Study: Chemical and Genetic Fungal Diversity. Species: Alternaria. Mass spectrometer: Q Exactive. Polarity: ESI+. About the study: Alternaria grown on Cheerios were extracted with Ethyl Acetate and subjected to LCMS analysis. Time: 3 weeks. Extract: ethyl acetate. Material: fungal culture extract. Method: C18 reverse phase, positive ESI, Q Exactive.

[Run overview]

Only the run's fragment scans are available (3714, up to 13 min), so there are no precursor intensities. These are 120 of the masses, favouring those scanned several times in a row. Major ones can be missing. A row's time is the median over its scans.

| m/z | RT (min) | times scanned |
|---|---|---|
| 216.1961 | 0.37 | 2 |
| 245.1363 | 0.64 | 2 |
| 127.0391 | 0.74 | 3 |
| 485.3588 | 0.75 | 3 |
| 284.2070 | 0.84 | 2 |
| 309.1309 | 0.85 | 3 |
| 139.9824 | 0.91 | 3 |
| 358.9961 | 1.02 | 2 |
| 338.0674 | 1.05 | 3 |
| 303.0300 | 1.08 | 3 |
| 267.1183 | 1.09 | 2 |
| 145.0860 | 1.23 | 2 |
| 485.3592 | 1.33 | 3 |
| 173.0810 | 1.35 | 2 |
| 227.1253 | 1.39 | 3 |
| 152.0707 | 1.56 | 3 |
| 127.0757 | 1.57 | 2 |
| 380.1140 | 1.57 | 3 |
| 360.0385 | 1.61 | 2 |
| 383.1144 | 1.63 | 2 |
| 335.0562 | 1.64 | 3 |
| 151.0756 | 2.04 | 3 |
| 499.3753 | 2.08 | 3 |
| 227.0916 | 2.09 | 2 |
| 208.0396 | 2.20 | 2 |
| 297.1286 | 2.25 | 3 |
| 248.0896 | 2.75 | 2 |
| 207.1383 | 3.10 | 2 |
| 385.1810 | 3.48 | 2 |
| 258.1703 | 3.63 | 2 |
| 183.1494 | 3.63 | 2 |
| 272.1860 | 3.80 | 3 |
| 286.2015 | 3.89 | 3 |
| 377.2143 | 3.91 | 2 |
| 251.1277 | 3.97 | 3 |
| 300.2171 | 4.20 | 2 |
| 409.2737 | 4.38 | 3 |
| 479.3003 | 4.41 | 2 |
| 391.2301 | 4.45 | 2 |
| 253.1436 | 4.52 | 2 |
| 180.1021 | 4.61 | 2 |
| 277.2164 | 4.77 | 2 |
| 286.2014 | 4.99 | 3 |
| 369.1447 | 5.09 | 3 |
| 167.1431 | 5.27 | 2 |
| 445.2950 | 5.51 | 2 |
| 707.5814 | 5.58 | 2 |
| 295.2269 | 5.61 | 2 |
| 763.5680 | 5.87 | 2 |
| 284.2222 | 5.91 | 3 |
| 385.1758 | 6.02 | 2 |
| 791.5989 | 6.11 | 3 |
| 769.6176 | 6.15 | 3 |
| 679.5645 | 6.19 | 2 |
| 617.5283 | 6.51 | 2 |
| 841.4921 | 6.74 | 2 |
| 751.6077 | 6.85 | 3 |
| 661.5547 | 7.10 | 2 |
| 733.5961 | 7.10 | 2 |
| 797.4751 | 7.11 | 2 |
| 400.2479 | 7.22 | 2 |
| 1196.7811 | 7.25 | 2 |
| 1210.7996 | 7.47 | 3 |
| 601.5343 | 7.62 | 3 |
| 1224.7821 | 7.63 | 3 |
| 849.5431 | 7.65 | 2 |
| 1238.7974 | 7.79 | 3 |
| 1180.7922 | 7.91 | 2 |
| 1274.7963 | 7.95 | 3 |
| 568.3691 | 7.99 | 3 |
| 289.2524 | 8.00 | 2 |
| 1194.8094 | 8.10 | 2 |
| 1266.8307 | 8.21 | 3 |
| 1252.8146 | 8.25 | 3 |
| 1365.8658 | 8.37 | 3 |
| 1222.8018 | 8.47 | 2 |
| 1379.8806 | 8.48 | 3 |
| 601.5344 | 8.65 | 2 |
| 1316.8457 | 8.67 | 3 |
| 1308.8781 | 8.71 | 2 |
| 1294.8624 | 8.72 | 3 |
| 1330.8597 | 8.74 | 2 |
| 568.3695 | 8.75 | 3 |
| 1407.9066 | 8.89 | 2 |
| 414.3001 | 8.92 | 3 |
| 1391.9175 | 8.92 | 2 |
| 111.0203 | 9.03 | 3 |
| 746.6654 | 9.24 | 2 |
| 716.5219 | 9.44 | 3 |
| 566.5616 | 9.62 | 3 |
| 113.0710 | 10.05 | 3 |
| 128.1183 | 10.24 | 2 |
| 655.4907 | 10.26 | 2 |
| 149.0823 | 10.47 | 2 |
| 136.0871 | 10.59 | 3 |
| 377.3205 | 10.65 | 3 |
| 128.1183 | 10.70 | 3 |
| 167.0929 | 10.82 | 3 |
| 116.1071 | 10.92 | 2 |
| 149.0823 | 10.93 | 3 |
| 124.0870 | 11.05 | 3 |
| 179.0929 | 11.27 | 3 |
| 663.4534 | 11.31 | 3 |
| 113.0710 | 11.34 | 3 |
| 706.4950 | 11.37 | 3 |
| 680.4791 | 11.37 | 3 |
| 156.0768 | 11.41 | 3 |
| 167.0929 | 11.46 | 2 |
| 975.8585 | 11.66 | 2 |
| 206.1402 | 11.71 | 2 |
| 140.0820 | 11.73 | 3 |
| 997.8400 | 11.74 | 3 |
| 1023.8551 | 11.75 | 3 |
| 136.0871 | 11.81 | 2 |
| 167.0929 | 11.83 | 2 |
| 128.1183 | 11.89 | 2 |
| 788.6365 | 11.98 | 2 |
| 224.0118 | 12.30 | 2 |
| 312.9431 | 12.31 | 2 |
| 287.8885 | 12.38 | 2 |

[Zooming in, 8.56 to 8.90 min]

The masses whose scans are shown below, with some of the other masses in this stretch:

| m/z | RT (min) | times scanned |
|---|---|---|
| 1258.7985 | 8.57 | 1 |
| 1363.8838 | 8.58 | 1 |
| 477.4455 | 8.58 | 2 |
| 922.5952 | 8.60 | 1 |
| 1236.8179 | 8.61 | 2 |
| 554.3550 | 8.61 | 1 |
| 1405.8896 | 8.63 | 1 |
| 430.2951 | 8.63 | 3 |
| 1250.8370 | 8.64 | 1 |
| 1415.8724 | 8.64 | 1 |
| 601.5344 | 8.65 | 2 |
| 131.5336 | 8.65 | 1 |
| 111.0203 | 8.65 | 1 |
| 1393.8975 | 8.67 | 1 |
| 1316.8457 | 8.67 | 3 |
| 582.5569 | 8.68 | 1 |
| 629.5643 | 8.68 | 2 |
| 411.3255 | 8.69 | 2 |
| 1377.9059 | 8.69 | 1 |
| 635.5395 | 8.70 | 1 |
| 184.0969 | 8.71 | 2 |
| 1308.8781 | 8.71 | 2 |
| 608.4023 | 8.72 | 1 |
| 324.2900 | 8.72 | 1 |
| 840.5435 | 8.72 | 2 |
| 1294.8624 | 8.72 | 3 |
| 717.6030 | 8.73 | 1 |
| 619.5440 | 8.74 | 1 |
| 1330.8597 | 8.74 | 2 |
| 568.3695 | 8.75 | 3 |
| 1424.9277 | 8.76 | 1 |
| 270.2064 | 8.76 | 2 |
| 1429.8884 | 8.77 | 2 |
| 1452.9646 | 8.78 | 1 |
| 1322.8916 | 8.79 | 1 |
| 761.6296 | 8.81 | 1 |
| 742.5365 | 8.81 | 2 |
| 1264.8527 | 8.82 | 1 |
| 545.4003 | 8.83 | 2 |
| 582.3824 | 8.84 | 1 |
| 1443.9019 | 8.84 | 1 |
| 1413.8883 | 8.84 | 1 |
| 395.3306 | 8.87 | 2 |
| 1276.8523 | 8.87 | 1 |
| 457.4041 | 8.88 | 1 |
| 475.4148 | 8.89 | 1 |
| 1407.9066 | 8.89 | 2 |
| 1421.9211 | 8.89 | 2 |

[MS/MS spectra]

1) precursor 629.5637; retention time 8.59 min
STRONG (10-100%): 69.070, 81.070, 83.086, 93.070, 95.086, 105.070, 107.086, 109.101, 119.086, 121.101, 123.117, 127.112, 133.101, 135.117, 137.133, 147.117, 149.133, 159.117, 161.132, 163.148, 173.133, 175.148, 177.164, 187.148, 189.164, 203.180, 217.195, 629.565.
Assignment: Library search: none. Formula candidates: C45H73O+ 0.76. The first would be C45H72O as [M+H]+. Under C45H73O+: fragments: 217.195 C16H25+, 203.180 C15H23+, 189.164 C14H21+, 187.148 C14H19+, 177.164 C13H21+, 175.148 C13H19+, 173.133 C13H17+, 163.148 C12H19+, 161.132 C12H17+, 159.117 C12H15+, 149.133 C11H17+, 137.133 C10H17+, 127.112 C8H15O+, 119.086 C9H11+, 109.101 C8H13+, 107.086 C8H11+, 105.070 C8H9+, 95.086 C7H11+, 93.070 C7H9+, 83.086 C6H11+, 81.070 C6H9+, 69.070 C5H9+.

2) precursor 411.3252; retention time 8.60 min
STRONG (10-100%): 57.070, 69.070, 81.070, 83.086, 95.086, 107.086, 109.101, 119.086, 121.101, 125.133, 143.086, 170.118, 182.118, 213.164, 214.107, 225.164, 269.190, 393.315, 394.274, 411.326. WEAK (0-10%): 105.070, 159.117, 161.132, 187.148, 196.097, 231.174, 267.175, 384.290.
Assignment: C28H43O2+; most likely C28H42O2 as [M+H]+. No structure assigned. A better scan would help confirm this.
Possible structures (probability):
CC(C)C(C)C=CC(C)C1CCC2C3=C(CCC21C)C1(C)CCC(O)CC1=CC3=O as [M+H]+, p=0.29
Ergosterol peroxide, CC(C)C(C)C=CC(C)C1CCC2C1(C)CCC1C23C=CC2(CC(O)CCC12C)OO3 as [M+H-H2O]+, p=0.04
none of these, p=0.67
Peak assignments:
57.070 = C4H9+
69.070 = C5H9+
81.070 = C6H9+
83.086 = C6H11+
95.086 = C7H11+
105.070 = C8H9+
107.086 = C8H11+
109.101 = C8H13+
119.086 = C9H11+
125.133 = C9H17+
143.086 = C11H11+
159.117 = C12H15+
161.132 = C12H17+
187.148 = C14H19+
213.164 = C16H21+
225.164 = C17H21+
231.174 = C16H23O+
267.175 = C19H23O+
269.190 = C19H25O+
393.315 = C28H41O+ loss of H2O
411.326 = C28H43O2+ (precursor)

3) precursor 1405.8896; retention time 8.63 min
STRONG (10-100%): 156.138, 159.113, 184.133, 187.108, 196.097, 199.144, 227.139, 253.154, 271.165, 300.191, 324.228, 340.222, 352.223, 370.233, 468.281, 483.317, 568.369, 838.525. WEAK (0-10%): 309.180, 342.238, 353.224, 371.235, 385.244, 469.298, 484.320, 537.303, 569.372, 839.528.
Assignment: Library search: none. No formula scored well. Small ions: 159.113 C7H15N2O2+, 156.138 C9H18NO+.

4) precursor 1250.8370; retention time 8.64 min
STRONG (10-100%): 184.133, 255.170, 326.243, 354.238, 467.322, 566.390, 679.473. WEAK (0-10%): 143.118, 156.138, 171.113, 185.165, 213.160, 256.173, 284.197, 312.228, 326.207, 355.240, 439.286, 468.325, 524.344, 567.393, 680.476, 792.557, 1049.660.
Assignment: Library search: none. No formula scored well. Small ions: 156.138 C9H18NO+, 143.118 C7H15N2O+.

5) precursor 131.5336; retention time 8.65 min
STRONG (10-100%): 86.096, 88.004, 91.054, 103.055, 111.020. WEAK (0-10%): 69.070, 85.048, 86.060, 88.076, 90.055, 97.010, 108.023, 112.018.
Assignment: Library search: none. No formula scored well.

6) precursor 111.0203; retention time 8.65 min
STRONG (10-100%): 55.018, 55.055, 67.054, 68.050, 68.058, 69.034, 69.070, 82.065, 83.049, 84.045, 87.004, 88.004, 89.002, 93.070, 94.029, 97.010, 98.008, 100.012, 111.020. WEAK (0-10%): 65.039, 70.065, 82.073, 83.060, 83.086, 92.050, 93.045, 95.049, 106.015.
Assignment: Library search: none. No formula scored well. Small ions: 55.018 C3H3O+.

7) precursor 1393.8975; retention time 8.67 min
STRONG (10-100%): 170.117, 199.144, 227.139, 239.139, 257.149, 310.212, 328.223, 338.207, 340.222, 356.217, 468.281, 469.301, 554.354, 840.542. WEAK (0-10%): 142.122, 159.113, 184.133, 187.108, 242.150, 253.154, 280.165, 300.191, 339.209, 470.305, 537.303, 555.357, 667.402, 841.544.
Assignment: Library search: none. No formula scored well. Small ions: 170.117 C9H16NO2+, 159.113 C7H15N2O2+, 142.122 C8H16NO+.

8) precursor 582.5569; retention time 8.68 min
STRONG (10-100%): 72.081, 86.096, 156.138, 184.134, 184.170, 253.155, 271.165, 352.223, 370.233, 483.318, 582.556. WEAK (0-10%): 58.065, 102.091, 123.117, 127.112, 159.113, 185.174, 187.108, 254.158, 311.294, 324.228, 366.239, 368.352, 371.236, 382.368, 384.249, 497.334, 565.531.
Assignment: Best ion formula, uncertain: C35H72N3O3+. A better scan would help confirm this.
Peak assignments:
72.081 = C4H10N+
86.096 = C5H12N+
127.112 = C8H15O+
156.138 = C9H18NO+
184.134 = C10H18NO2+
184.170 = C11H22NO+
187.108 = C8H15N2O3+
368.352 = C23H46NO2+
382.368 = C24H48NO2+
582.556 = C35H72N3O3+ (precursor)

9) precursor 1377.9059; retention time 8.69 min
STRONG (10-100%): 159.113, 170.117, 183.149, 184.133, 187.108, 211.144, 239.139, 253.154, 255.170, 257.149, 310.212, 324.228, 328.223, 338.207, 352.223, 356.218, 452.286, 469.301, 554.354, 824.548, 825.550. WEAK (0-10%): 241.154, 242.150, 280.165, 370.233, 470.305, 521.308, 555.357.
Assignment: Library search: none. No formula scored well. Small ions: 170.117 C9H16NO2+, 159.113 C7H15N2O2+.

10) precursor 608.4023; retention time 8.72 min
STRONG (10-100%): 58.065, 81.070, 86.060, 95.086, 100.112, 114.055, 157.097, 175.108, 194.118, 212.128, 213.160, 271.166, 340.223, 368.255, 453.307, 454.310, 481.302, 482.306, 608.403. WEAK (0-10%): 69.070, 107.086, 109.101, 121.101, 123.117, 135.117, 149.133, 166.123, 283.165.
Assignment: C31H54N5O7+; most likely C31H53N5O7 as [M+H]+. No structure assigned. Likely class: Peptidomimetics.
Possible structures for C31H53N5O7 [M+H]+ (probability):
CCC(C)C1NC(=O)C2CCCN2C(=O)C(C(C)CC)OC(=O)CCNC(=O)C(C)N(C)C(=O)C(C(C)CC)N(C)C1=O, p=0.07
CCC(C)C1N=C(O)C2CCCN2C(=O)C(CC(C)C)OC(=O)CCN=C(O)C(C)N(C)C(=O)C(C(C)CC)N(C)C1=O, p=0.06
none of these, p=0.87
Peak assignments:
58.065 = C3H8N+
69.070 = C5H9+
81.070 = C6H9+
86.060 = C4H8NO+
95.086 = C7H11+
100.112 = C6H14N+
107.086 = C8H11+
109.101 = C8H13+
114.055 = C5H8NO2+
149.133 = C11H17+
157.097 = C7H13N2O2+
166.123 = C10H16NO+
175.108 = C7H15N2O3+
194.118 = C11H16NO2+
212.128 = C11H18NO3+
213.160 = C11H21N2O2+
271.166 = C13H23N2O4+
283.165 = C14H23N2O4+
340.223 = C17H30N3O4+
368.255 = C19H34N3O4+
453.307 = C23H41N4O5+
481.302 = C24H41N4O6+
608.403 = C31H54N5O7+ (precursor)

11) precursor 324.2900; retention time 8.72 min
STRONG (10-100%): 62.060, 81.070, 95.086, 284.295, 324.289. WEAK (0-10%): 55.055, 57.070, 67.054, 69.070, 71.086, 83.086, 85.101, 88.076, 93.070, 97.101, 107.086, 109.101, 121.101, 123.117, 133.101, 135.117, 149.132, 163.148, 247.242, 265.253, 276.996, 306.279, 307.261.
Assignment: NAE 18:2, C20H37NO2, [M+H]+; N-acylethanolamine by its class-specific fragments.
Peak assignments:
57.070 = C4H9+
62.060 = C2H8NO+
67.054 = C5H7+
69.070 = C5H9+
71.086 = C5H11+
81.070 = C6H9+
83.086 = C6H11+
93.070 = C7H9+
95.086 = C7H11+
97.101 = C7H13+
107.086 = C8H11+
109.101 = C8H13+
149.132 = C11H17+
247.242 = C18H31+ loss of C2H7NO2
265.253 = C18H33O+ loss of C2H5NO
324.289 = C20H38NO2+ (precursor)

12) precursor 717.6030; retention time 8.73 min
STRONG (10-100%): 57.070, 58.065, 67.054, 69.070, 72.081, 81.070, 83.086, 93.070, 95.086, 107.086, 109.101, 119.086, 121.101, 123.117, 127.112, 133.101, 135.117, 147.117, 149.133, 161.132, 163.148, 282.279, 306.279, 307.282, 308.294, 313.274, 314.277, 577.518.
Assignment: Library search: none. No formula scored well. Small ions: 163.148 C12H19+, 161.132 C12H17+, 149.133 C11H17+, 127.112 C8H15O+, 119.086 C9H11+, 109.101 C8H13+, 107.086 C8H11+, 95.086 C7H11+, 93.070 C7H9+, 83.086 C6H11+, 81.070 C6H9+, 72.081 C4H10N+, 69.070 C5H9+, 67.054 C5H7+, 58.065 C3H8N+, 57.070 C4H9+.

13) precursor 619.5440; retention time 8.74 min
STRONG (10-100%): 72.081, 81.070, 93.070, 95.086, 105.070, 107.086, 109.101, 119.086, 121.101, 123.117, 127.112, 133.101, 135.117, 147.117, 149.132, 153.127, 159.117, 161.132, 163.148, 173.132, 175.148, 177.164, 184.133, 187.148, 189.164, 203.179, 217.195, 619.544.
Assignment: Formula only (level 4): ion C43H71O2+; adduct uncertain.
Peak assignments:
81.070 = C6H9+
93.070 = C7H9+
95.086 = C7H11+
105.070 = C8H9+
107.086 = C8H11+
109.101 = C8H13+
119.086 = C9H11+
127.112 = C8H15O+
149.132 = C11H17+
153.127 = C10H17O+
159.117 = C12H15+
161.132 = C12H17+
163.148 = C12H19+
173.132 = C13H17+
175.148 = C13H19+
177.164 = C13H21+
187.148 = C14H19+
189.164 = C14H21+
203.179 = C15H23+
217.195 = C16H25+
619.544 = C43H71O2+ (precursor)

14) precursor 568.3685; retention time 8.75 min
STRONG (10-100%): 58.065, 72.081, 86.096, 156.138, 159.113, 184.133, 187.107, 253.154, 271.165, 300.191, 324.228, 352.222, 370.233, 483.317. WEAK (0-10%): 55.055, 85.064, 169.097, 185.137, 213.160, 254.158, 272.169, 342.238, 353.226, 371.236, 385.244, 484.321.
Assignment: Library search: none. No formula scored well. Small ions: 169.097 C8H13N2O2+, 159.113 C7H15N2O2+, 156.138 C9H18NO+, 86.096 C5H12N+, 72.081 C4H10N+, 58.065 C3H8N+.

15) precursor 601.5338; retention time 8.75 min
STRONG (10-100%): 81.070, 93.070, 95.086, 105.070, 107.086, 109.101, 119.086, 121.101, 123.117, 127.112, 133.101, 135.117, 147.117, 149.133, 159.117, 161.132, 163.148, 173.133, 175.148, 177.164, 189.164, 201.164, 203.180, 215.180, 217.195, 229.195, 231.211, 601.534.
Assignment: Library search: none. Formula candidates: C43H69O+ 0.83; C36H74O4P+ 0.08. The first would be C43H68O as [M+H]+. Under C43H69O+: assigned product ions: 231.211 C17H27+, 229.195 C17H25+, 217.195 C16H25+, 215.180 C16H23+, 203.180 C15H23+, 201.164 C15H21+, 189.164 C14H21+, 177.164 C13H21+, 175.148 C13H19+, 173.133 C13H17+, 163.148 C12H19+, 161.132 C12H17+, 159.117 C12H15+, 149.133 C11H17+, 127.112 C8H15O+, 119.086 C9H11+, 109.101 C8H13+, 107.086 C8H11+, 105.070 C8H9+, 95.086 C7H11+, 93.070 C7H9+, 81.070 C6H9+.

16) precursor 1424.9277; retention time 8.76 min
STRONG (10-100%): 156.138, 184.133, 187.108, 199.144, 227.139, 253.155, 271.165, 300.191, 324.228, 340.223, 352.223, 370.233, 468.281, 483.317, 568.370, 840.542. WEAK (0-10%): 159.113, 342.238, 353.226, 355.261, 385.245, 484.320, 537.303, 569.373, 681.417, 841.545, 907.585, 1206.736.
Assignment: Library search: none. No formula scored well. Small ions: 159.113 C7H15N2O2+, 156.138 C9H18NO+.

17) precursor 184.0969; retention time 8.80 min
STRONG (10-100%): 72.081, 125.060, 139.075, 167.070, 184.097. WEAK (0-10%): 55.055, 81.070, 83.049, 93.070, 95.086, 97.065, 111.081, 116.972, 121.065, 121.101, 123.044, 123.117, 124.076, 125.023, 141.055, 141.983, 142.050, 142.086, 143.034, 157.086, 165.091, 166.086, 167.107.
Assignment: Composition C9H14NO3+; not identified further.
Peak assignments:
55.055 = C4H7+
72.081 = C4H10N+
81.070 = C6H9+
83.049 = C5H7O+
93.070 = C7H9+ loss of C2H5NO3
95.086 = C7H11+ loss of C2H3NO3
97.065 = C6H9O+ loss of C3H5NO2
111.081 = C7H11O+ loss of C2H3NO2
121.065 = C8H9O+ loss of CH5NO2
123.044 = C7H7O2+ loss of C2H7NO
124.076 = C7H10NO+ loss of C2H4O2
125.023 = C6H5O3+ loss of C3H9N
125.060 = C7H9O2+ loss of C2H5NO
139.075 = C8H11O2+ loss of CH3NO
141.055 = C7H9O3+ loss of C2H5N
142.050 = C6H8NO3+ loss of C3H6
142.086 = C7H12NO2+ loss of C2H2O
157.086 = C8H13O3+ loss of HCN
166.086 = C9H12NO2+ loss of H2O
167.070 = C9H11O3+ loss of NH3
184.097 = C9H14NO3+ (precursor)

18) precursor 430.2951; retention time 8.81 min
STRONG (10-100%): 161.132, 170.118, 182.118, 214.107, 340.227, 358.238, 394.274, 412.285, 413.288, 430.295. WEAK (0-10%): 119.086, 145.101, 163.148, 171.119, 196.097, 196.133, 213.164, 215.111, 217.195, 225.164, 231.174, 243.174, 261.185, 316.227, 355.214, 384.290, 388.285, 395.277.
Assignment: C26H39NO4, [M+H]+, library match (level 2). SMILES CCC(C)c1c(O)c(C(=O)C2C3C(C)CC(C)CC3C=CC2C2(C)OC2C)c(O)n1C.
Peak assignments:
119.086 = C9H11+
145.101 = C11H13+
161.132 = C12H17+
163.148 = C12H19+
170.118 = C9H16NO2+
182.118 = C10H16NO2+
196.097 = C10H14NO3+
196.133 = C11H18NO2+
213.164 = C16H21+
214.107 = C10H16NO4+
217.195 = C16H25+
225.164 = C17H21+
231.174 = C16H23O+
243.174 = C17H23O+
261.185 = C17H25O2+
316.227 = C20H30NO2+
340.227 = C22H30NO2+ loss of C4H10O2
358.238 = C22H32NO3+ loss of C4H8O
384.290 = C25H38NO2+ loss of CH2O2
388.285 = C24H38NO3+ loss of C2H2O
394.274 = C26H36NO2+ loss of 2 H2O
412.285 = C26H38NO3+ loss of H2O
430.295 = C26H40NO4+ (precursor)

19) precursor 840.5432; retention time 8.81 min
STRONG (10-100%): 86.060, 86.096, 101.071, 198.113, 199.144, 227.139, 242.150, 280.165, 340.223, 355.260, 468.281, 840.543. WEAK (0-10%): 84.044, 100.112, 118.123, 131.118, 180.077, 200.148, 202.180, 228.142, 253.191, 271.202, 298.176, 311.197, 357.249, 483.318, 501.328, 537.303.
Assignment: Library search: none. No formula scored well. Small ions: 131.118 C6H15N2O+, 118.123 C6H16NO+, 101.071 C4H9N2O+, 100.112 C6H14N+, 86.096 C5H12N+, 86.060 C4H8NO+, 84.044 C4H6NO+.

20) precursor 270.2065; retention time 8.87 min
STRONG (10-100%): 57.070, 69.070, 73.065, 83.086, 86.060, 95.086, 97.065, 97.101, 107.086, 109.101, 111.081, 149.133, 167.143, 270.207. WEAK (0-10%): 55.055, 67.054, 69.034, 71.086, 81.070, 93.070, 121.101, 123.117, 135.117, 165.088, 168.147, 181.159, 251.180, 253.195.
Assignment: Composition C15H28NO3+; not identified further.
Peak assignments:
55.055 = C4H7+
57.070 = C4H9+
69.070 = C5H9+
73.065 = C4H9O+
81.070 = C6H9+
83.086 = C6H11+
86.060 = C4H8NO+
95.086 = C7H11+
97.065 = C6H9O+
97.101 = C7H13+
107.086 = C8H11+
109.101 = C8H13+
111.081 = C7H11O+
149.133 = C11H17+
167.143 = C11H19O+
270.207 = C15H28NO3+ (precursor)

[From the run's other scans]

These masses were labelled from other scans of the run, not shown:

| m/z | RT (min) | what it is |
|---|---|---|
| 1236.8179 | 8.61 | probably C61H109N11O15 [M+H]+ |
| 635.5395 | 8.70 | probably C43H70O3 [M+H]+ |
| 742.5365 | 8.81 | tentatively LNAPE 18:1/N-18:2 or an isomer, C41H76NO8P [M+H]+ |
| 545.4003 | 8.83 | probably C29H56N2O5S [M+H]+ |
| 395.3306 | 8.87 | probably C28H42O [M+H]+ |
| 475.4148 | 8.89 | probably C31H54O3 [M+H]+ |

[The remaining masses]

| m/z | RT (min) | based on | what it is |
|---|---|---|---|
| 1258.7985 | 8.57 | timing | probably [M+Na]+ of the molecule that gives 1236.8179 (C61H109N11O15) |
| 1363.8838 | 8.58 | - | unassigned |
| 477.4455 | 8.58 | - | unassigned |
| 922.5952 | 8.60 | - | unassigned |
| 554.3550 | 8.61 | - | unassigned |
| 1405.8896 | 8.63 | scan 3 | unassigned |
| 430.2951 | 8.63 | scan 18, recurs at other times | putatively CCC(C)c1c(O)c(C(=O)C2C3C(C)CC(C)CC3C=CC2C2(C)OC2C)c(O)n1C, C26H39NO4 [M+H]+ (perhaps background, or a peak's tail) |
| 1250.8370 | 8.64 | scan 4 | unassigned |
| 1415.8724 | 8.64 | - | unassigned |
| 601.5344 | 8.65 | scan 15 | unassigned |
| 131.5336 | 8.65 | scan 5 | unassigned |
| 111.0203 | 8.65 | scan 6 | unassigned |
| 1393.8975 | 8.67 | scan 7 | unassigned |
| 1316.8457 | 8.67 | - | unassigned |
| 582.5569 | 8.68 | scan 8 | tentatively C35H72N3O3+ |
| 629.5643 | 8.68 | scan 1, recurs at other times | unassigned (perhaps background, or a peak's tail) |
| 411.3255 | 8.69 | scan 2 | probably C28H42O2 [M+H]+ |
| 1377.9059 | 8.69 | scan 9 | unassigned |
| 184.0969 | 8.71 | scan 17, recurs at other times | C9H14NO3+ (perhaps background, or a peak's tail) |
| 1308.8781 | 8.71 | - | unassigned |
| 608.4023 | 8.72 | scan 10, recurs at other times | probably C31H53N5O7 [M+H]+ (perhaps background, or a peak's tail) |
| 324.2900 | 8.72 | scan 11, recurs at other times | NAE 18:2, C20H37NO2 [M+H]+ (perhaps background, or a peak's tail) |
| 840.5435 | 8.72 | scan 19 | unassigned |
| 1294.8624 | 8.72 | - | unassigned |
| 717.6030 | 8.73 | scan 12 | unassigned |
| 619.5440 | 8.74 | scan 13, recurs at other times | C43H71O2+ (perhaps background, or a peak's tail) |
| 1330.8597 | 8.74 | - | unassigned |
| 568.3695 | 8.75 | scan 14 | unassigned |
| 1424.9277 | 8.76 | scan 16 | unassigned |
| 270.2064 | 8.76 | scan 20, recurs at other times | C15H28NO3+ (perhaps background, or a peak's tail) |
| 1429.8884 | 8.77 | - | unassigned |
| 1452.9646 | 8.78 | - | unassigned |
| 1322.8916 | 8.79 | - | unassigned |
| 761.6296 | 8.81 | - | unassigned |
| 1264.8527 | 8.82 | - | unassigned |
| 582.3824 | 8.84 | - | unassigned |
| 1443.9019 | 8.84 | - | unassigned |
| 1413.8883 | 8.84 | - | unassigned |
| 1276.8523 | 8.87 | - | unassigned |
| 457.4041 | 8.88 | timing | probably [M+H-H2O]+ of the molecule that gives 475.4148 (C31H54O3) |
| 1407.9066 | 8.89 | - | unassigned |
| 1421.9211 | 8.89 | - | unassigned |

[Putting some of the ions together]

- At 8.61 min, 2 masses probably come from one molecule, C61H109N11O15: 1236.8179 [M+H]+ and 1258.7985 [M+Na]+.
- At 8.89 min, 2 masses probably come from one molecule, C31H54O3: 475.4148 [M+H]+ and 457.4041 [M+H-H2O]+.